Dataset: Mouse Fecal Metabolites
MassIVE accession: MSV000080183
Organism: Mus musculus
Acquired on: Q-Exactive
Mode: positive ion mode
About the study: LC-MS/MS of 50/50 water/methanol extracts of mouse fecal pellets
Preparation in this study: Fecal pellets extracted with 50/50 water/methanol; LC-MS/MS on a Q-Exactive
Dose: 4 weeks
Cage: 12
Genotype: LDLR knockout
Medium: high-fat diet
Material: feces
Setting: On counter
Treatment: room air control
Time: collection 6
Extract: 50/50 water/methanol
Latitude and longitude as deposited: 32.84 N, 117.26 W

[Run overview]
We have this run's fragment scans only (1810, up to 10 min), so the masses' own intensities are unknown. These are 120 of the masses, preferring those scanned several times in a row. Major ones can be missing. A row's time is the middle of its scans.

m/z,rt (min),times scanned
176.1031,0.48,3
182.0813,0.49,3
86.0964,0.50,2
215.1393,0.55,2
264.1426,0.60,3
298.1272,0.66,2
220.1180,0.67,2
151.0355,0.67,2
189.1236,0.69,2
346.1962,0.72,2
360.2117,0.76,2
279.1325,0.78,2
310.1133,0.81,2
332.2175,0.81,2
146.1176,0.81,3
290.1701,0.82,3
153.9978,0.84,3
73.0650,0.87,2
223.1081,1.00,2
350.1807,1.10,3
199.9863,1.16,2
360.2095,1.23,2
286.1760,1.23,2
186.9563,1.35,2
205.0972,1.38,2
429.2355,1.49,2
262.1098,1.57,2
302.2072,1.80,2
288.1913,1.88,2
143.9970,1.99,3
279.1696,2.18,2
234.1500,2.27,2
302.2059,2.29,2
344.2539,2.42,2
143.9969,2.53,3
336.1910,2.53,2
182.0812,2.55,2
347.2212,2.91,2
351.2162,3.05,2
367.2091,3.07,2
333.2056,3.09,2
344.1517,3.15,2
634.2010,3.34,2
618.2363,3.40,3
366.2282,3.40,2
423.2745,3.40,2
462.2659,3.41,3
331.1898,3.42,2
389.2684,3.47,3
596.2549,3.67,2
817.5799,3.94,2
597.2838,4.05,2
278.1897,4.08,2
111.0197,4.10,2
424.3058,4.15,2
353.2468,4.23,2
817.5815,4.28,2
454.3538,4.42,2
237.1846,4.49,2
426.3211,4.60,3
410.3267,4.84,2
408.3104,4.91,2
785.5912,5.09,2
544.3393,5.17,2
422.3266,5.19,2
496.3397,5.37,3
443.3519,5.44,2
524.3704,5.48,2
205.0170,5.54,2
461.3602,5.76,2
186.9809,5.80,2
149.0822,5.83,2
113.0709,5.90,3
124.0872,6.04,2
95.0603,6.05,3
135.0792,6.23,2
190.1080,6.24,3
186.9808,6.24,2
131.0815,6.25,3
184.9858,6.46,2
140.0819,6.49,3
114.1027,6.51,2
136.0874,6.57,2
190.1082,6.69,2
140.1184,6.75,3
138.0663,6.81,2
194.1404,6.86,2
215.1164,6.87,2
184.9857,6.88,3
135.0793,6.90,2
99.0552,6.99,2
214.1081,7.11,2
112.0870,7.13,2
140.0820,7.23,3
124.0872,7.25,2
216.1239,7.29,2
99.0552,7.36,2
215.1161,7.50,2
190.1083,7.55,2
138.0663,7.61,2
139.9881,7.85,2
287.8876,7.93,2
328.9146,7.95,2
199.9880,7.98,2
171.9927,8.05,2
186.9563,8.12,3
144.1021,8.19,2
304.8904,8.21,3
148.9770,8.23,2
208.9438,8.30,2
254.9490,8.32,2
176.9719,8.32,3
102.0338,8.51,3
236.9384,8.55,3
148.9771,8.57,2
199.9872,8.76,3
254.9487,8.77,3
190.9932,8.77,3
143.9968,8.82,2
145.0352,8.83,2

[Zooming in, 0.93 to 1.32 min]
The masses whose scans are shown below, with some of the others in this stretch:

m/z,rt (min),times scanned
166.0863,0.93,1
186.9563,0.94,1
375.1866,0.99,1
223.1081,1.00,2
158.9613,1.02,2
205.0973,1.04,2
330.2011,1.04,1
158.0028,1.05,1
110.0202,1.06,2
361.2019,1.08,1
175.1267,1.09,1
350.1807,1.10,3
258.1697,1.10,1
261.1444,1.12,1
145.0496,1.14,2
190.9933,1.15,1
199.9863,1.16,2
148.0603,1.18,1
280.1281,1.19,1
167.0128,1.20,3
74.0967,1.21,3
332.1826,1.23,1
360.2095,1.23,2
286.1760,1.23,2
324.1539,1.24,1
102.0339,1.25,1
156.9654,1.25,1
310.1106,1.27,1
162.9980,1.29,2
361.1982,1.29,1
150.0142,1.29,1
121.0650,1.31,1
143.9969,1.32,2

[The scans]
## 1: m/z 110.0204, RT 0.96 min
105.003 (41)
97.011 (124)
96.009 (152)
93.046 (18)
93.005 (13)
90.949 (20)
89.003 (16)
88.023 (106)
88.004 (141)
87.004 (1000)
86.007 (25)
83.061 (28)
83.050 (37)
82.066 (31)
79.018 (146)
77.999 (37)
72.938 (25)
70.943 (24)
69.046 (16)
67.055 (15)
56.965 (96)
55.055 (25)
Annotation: Reads as inorganic or metal-containing ion. This scan alone may not settle the call. Confidence 0.89.

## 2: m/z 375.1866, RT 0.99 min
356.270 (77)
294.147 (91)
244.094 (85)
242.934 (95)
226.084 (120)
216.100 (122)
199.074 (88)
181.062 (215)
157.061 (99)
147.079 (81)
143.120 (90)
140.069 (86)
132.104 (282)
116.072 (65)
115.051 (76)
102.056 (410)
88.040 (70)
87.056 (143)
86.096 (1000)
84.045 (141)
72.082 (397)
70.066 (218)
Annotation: Ion C15H27N4O7+, likely [M+H]+ of C15H26N4O7; structure open. Confidence 0.95.
Fragment ions: m/z 294.147 C14H20N3O4+; m/z 216.100 C13H14NO2+; m/z 181.062 C11H7N3+•; m/z 157.061 C6H9N2O3+; m/z 115.051 C4H7N2O2+; m/z 102.056 C4H8NO2+; m/z 88.040 C3H6NO2+; m/z 87.056 C3H7N2O+; m/z 86.096 C5H12N+; m/z 84.045 C4H6NO+; m/z 72.082 C4H10N+; m/z 70.066 C4H8N+
Possible structures for C15H26N4O7 [M+H]+ (probability): Asn-Glu-Ile, CCC(C)C(NC(=O)C(CCC(=O)O)NC(=O)C(N)CC(N)=O)C(=O)O: 9%; Asn-Glu-Leu, CC(C)CC(NC(=O)C(CCC(=O)O)NC(=O)C(N)CC(N)=O)C(=O)O: 6%; none of these: 85%

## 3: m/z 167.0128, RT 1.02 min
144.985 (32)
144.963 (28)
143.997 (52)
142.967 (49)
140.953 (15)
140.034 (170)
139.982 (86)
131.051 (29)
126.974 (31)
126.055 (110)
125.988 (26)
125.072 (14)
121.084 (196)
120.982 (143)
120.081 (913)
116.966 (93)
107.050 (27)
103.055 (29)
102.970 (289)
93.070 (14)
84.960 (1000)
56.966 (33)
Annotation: Probably not a sample metabolite as such: calcium adduct ion, CaC5H7N2O2+. Confidence 0.86.

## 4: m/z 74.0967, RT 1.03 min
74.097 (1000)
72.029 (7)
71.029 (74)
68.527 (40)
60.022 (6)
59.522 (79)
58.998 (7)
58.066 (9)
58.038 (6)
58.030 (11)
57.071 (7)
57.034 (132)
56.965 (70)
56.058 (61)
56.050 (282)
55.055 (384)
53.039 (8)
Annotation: Ion formula probably C4H12N+.

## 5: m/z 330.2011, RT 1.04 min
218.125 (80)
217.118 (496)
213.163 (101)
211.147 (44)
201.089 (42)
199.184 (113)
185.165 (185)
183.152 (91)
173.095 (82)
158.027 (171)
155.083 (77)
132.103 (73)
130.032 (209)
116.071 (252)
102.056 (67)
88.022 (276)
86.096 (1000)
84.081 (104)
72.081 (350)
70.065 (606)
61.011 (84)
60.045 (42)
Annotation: Ion C15H28N3O5+, likely [M+H]+ of C15H27N3O5; structure open. Confidence 0.81.
Fragment ions: m/z 217.118 C9H17N2O4+ (C6H11NO lost); m/z 185.165 C10H21N2O+ (C5H7NO4 lost); m/z 116.071 C5H10NO2+; m/z 102.056 C4H8NO2+; m/z 86.096 C5H12N+; m/z 84.081 C5H10N+; m/z 72.081 C4H10N+; m/z 70.065 C4H8N+; m/z 60.045 C2H6NO+

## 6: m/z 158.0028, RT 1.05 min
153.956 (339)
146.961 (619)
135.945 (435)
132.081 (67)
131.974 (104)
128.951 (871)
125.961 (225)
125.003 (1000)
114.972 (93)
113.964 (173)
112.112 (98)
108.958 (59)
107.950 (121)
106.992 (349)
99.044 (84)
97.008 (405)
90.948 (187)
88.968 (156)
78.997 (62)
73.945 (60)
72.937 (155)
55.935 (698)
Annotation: Reads as inorganic or metal-containing ion. Confidence 0.80.

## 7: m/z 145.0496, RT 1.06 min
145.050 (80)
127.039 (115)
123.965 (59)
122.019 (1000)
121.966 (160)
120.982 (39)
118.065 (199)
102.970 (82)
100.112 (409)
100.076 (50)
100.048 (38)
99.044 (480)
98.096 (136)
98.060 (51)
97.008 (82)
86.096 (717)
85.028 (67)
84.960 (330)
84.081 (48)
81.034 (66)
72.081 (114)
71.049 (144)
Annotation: Losses from the precursor: H2O to 127.039, CH2O2 to 99.044, C2H2O3 to 71.049. By mass alone: 85.028 C4H5O2+.

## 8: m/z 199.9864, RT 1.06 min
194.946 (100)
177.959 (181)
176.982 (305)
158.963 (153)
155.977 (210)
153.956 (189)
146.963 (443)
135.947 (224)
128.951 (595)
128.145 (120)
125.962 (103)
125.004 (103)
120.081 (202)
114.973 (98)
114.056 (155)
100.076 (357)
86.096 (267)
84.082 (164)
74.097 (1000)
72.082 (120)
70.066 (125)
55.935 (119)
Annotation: Reads as inorganic or metal-containing ion. This scan alone may not settle the call. Confidence 0.69.

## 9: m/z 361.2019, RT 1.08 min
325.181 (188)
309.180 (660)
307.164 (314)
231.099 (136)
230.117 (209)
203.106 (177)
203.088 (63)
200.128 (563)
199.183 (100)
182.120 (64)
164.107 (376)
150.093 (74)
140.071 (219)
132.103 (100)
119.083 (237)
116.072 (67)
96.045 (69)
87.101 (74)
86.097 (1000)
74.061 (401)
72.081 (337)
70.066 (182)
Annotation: Losses from the precursor: 2 H2O to 325.181. By mass alone: 164.107 C10H14NO+, 116.072 C5H10NO2+, 96.045 C5H6NO+, 86.097 C5H12N+, 74.061 C3H8NO+, 72.081 C4H10N+, 70.066 C4H8N+. Often a marker: 86.097 (leucine or isoleucine immonium), 70.066 (proline immonium); isomers are possible.

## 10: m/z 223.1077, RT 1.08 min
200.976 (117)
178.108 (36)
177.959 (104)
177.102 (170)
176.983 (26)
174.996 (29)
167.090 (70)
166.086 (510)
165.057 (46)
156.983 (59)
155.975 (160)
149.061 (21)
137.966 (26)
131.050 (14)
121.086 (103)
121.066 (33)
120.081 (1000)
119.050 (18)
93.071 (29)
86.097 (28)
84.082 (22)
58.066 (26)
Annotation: [M+H]+, C11H14N2O3, NCC(=O)NC(Cc1ccccc1)C(=O)O, Glycyl-L-phenylalanine [level 2]. Compound class: Carboxylic acids and derivatives.
Fragment ions: m/z 177.102 C10H13N2O+ (CH2O2 lost); m/z 166.086 C9H12NO2+ (*NC(Cc1ccccc1)C(=O)O); m/z 120.081 C8H10N+ phenylalanine immonium; m/z 119.050 C8H7O+ (C3H8N2O2 lost); m/z 93.071 C7H9+ (*Cc1ccccc1); m/z 86.097 C5H12N+ (C6H3NO3 lost); m/z 84.082 C5H10N+ (C6H5NO3 lost); m/z 58.066 C3H8N+ (C8H7NO3 lost)

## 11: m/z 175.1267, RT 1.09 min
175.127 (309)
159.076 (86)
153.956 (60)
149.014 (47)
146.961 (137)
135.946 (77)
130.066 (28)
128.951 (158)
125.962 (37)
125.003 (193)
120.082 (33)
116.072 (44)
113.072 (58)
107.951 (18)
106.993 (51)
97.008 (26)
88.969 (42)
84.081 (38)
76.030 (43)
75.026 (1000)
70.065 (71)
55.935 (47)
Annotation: Ion formula probably C8H19N2S+. Confidence 0.72.
Fragment ions: m/z 175.127 precursor; m/z 75.026 C3H7S+ (C5H12N2 lost); m/z 70.065 C4H8N+ (C4H11NS lost)

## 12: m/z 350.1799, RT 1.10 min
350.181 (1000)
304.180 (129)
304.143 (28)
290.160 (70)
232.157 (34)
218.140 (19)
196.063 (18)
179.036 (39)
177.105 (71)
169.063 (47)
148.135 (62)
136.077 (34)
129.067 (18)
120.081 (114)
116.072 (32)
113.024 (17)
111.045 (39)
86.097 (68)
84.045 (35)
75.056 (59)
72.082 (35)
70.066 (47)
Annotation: Ion formula probably C15H28NO8+. This scan alone may not settle the call.

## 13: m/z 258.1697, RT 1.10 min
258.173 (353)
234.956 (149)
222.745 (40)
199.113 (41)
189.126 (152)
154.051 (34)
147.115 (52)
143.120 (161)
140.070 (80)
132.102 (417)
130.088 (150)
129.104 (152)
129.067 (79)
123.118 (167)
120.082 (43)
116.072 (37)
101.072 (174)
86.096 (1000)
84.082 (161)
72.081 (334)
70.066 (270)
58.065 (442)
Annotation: Ion formula probably C13H24NO4+. This spectrum alone may not be enough to confirm it. Confidence 0.76.
Fragment ions: m/z 140.070 C7H10NO2+ (C6H14O2 lost); m/z 132.102 C6H14NO2+ (C7H10O2 lost); m/z 120.082 C8H10N+; m/z 86.096 C5H12N+ (C8H12O4 lost); m/z 84.082 C5H10N+ (C8H14O4 lost); m/z 72.081 C4H10N+ (C9H14O4 lost); m/z 70.066 C4H8N+ (C9H16O4 lost); m/z 58.065 C3H8N+
Possible structures for C13H23NO4 [M+H]+ (probability): 4-oxo-4-(2,2,6,6-tetramethylpiperidin-4-yl)oxybutanoic acid, CC1(C)CC(OC(=O)CCC(=O)O)CC(C)(C)N1: 32%; COC(=O)CC(=O)OC1CC(C)(C)NC(C)(C)C1: 5%; none of these: 63%

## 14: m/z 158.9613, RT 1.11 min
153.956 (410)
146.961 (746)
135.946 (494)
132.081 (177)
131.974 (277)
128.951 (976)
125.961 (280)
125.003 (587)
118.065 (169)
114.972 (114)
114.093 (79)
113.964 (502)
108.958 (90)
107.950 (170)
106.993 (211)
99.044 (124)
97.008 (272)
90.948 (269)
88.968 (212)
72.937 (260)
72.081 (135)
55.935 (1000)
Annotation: Reads as salt cluster ion. Confidence 0.80.

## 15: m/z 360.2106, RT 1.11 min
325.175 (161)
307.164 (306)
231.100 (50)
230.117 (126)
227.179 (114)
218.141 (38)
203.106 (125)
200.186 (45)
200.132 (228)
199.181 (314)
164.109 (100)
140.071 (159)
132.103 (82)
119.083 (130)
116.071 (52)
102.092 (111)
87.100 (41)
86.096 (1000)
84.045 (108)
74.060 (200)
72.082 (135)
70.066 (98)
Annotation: Tentatively Leu-Leu-Asp, CC(C)CC(N)C(=O)NC(CC(C)C)C(=O)NC(CC(=O)O)C(=O)O or a related isomer (C16H29N3O6, [M+H]+). Confidence 0.51.
Fragment ions: m/z 325.175 C16H25N2O5+ (H2O + NH3 lost); m/z 307.164 C16H23N2O4+ (2 H2O + NH3 lost); m/z 230.117 C14H16NO2+; m/z 203.106 C13H15O2+; m/z 200.132 C13H16N2+•; m/z 199.181 C11H23N2O+ (C5H7NO5 lost); m/z 140.071 C7H10NO2+; m/z 116.071 C5H10NO2+; m/z 102.092 C5H12NO+; m/z 86.096 C5H12N+; m/z 84.045 C4H6NO+; m/z 74.060 C3H8NO+; m/z 72.082 C4H10N+; m/z 70.066 C4H8N+
Possible structures for C16H29N3O6 [M+H]+ (probability): Leu-Leu-Asp, CC(C)CC(N)C(=O)NC(CC(C)C)C(=O)NC(CC(=O)O)C(=O)O: 30%; Leu-Ile-Asp, CCC(C)C(NC(=O)C(N)CC(C)C)C(=O)NC(CC(=O)O)C(=O)O: 7%; Ile-Leu-Asp, CCC(C)C(N)C(=O)NC(CC(C)C)C(=O)NC(CC(=O)O)C(=O)O: 5%; Ile-Ile-Asp, CCC(C)C(N)C(=O)NC(C(=O)NC(CC(=O)O)C(=O)O)C(C)CC: 5%; none of these: 53%

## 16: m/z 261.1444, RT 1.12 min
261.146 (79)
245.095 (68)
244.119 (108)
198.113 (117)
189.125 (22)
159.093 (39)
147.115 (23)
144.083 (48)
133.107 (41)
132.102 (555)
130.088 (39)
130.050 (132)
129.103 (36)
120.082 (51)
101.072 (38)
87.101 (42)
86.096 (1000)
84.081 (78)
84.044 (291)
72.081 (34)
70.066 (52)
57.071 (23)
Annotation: [M+H]+ of C11H20N2O5. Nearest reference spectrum gamma-Glutamylleucine, CC(C)CC(N=C(O)CCC(N)C(=O)O)C(=O)O; the fit is partial, so an isomer is as likely. Class: Organic acids and derivatives > Carboxylic acids and derivatives.
Fragment ions: m/z 261.146 precursor; m/z 244.119 C11H18NO5+ (NH3 lost); m/z 198.113 C10H16NO3+ (CH5NO2 lost); m/z 132.102 C6H14NO2+ (C5H7NO3 lost); m/z 130.050 C5H8NO3+ (C6H13NO2 lost); m/z 86.096 C5H12N+ (C6H9NO5 lost); m/z 84.044 C4H6NO+ (C7H15NO4 lost)

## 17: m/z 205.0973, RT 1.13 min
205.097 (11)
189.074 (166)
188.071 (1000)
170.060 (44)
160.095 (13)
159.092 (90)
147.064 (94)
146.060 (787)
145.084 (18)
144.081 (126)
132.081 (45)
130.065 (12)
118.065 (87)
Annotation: C11H12N2O2, seen as [M+H]+. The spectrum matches Tryptophan, C(=O)(O)C(N)Cc1c[nH]c2ccccc12 (MSI level 2). Could also be O=C(O)CNCc1c[nH]c2ccccc12. Compound class: Indoles and derivatives.
Fragment ions: m/z 205.097 precursor; m/z 188.071 C11H10NO2+ (NH3 lost); m/z 170.060 C11H8NO+ (H2O + NH3 lost); m/z 159.092 C10H11N2+ (CH2O2 lost); m/z 146.060 C9H8NO+ (C2H5NO lost); m/z 144.081 C10H10N+ (CH3NO2 lost); m/z 132.081 C9H10N+ (C2H3NO2 lost); m/z 130.065 C9H8N+ (C2H5NO2 lost); m/z 118.065 C8H8N+ (C3H5NO2 lost)

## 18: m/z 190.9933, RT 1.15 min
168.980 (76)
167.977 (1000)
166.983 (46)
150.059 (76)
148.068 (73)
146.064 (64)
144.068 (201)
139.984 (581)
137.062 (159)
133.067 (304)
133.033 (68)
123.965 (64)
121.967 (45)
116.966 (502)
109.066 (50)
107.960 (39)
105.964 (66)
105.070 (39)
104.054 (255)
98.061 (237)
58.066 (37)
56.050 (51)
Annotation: Reads as inorganic or metal-containing ion. Confidence 0.80.

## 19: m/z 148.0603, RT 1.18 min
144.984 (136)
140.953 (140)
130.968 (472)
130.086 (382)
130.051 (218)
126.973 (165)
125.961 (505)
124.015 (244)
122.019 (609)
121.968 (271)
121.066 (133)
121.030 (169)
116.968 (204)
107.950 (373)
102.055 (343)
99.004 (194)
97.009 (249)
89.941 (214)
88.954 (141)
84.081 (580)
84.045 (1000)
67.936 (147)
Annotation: Ion formula C5H10NO4+; adduct and structure open. Some main peaks are unassigned, so the spectrum may be mixed.

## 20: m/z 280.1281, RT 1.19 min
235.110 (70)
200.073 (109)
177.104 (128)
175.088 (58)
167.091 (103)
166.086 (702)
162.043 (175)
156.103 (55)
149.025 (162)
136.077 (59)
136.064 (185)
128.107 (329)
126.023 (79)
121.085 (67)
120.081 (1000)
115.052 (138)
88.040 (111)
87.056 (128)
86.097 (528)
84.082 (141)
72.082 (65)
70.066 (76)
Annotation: Ion C13H18N3O4+, likely [M+H]+ of C13H17N3O4; structure open. Confidence 0.99. Class: Carboxylic acids and derivatives.
Fragment ions: m/z 166.086 C9H12NO2+ (C4H6N2O2 lost); m/z 162.043 C8H6N2O2+•; m/z 136.064 C7H8N2O+•; m/z 128.107 C7H14NO+ (C6H4N2O3 lost); m/z 120.081 C8H10N+ (C5H8N2O4 lost); m/z 88.040 C3H6NO2+ (C10H12N2O2 lost); m/z 87.056 C3H7N2O+ (C10H11NO3 lost); m/z 86.097 C5H12N+ (C8H6N2O4 lost); m/z 84.082 C5H10N+ (C8H8N2O4 lost); m/z 72.082 C4H10N+; m/z 70.066 C4H8N+
Possible structures for C13H17N3O4 [M+H]+ (probability): Gly-Gly-Phe, NCC(=O)NCC(=O)NC(Cc1ccccc1)C(=O)O: 24%; none of these: 76%

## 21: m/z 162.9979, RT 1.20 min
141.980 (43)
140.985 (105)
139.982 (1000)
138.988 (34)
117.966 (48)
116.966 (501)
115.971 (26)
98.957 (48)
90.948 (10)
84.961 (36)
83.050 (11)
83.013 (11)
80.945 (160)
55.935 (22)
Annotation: Reads as inorganic or metal-containing ion. Confidence 0.80.

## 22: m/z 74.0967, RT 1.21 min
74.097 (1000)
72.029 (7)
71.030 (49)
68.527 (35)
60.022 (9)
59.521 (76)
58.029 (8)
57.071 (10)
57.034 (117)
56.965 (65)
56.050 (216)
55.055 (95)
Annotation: Ion formula probably C4H12N+.

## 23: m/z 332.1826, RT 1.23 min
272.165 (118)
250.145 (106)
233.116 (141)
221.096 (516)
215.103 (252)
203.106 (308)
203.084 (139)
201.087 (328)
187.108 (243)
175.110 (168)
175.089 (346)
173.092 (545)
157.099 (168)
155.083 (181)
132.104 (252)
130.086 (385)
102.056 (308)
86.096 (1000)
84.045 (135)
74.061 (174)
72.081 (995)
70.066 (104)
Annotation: Ion C14H26N3O6+, likely [M+H]+ of C14H25N3O6; structure open. Confidence 0.98.
Fragment ions: m/z 233.116 C12H15N3O2+•; m/z 215.103 C9H15N2O4+ (C5H11NO2 lost); m/z 203.106 C13H15O2+; m/z 201.087 C8H13N2O4+ (C6H13NO2 lost); m/z 187.108 C8H15N2O3+ (C6H11NO3 lost); m/z 175.110 C10H13N3+•; m/z 173.092 C7H13N2O3+ (C7H13NO3 lost); m/z 130.086 C6H12NO2+; m/z 86.096 C5H12N+; m/z 84.045 C4H6NO+; m/z 74.061 C3H8NO+; m/z 72.081 C4H10N+; m/z 70.066 C4H8N+

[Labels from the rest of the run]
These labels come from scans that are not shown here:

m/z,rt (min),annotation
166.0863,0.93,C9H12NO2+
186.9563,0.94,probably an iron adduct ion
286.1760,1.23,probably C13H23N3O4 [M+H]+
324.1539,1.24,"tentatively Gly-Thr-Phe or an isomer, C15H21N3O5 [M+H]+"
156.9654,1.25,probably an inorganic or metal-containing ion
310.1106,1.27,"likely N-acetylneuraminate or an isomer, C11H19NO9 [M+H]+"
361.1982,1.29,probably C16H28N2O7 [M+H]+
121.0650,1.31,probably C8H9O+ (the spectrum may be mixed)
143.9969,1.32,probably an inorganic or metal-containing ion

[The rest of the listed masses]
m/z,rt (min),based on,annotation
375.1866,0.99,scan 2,probably C15H26N4O7 [M+H]+
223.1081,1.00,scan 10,"putatively Glycyl-L-phenylalanine, C11H14N2O3 [M+H]+"
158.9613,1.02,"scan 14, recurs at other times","probably a salt cluster ion (perhaps background, or a peak's tail)"
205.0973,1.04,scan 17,"putatively Tryptophan or an isomer, C11H12N2O2 [M+H]+"
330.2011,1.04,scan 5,probably C15H27N3O5 [M+H]+
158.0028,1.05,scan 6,probably an inorganic or metal-containing ion
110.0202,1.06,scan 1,probably an inorganic or metal-containing ion
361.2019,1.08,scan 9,not assigned
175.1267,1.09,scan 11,tentatively C8H19N2S+
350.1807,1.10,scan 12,tentatively C15H28NO8+
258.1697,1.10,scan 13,tentatively C13H24NO4+
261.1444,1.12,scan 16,"tentatively gamma-Glutamylleucine or an isomer, C11H20N2O5 [M+H]+"
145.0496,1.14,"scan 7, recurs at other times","not assigned (perhaps background, or a peak's tail)"
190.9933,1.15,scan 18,probably an inorganic or metal-containing ion
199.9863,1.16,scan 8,probably an inorganic or metal-containing ion
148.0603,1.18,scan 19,probably C5H10NO4+ (the spectrum may be mixed)
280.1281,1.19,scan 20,probably C13H17N3O4 [M+H]+
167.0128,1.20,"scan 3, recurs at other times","probably a calcium adduct ion (perhaps background, or a peak's tail)"
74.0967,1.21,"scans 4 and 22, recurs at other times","tentatively C4H12N+ (perhaps background, or a peak's tail)"
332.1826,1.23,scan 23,probably C14H25N3O6 [M+H]+
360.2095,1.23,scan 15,"tentatively Leu-Leu-Asp or an isomer, C16H29N3O6 [M+H]+"
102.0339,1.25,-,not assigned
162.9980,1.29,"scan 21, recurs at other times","probably an inorganic or metal-containing ion (perhaps background, or a peak's tail)"
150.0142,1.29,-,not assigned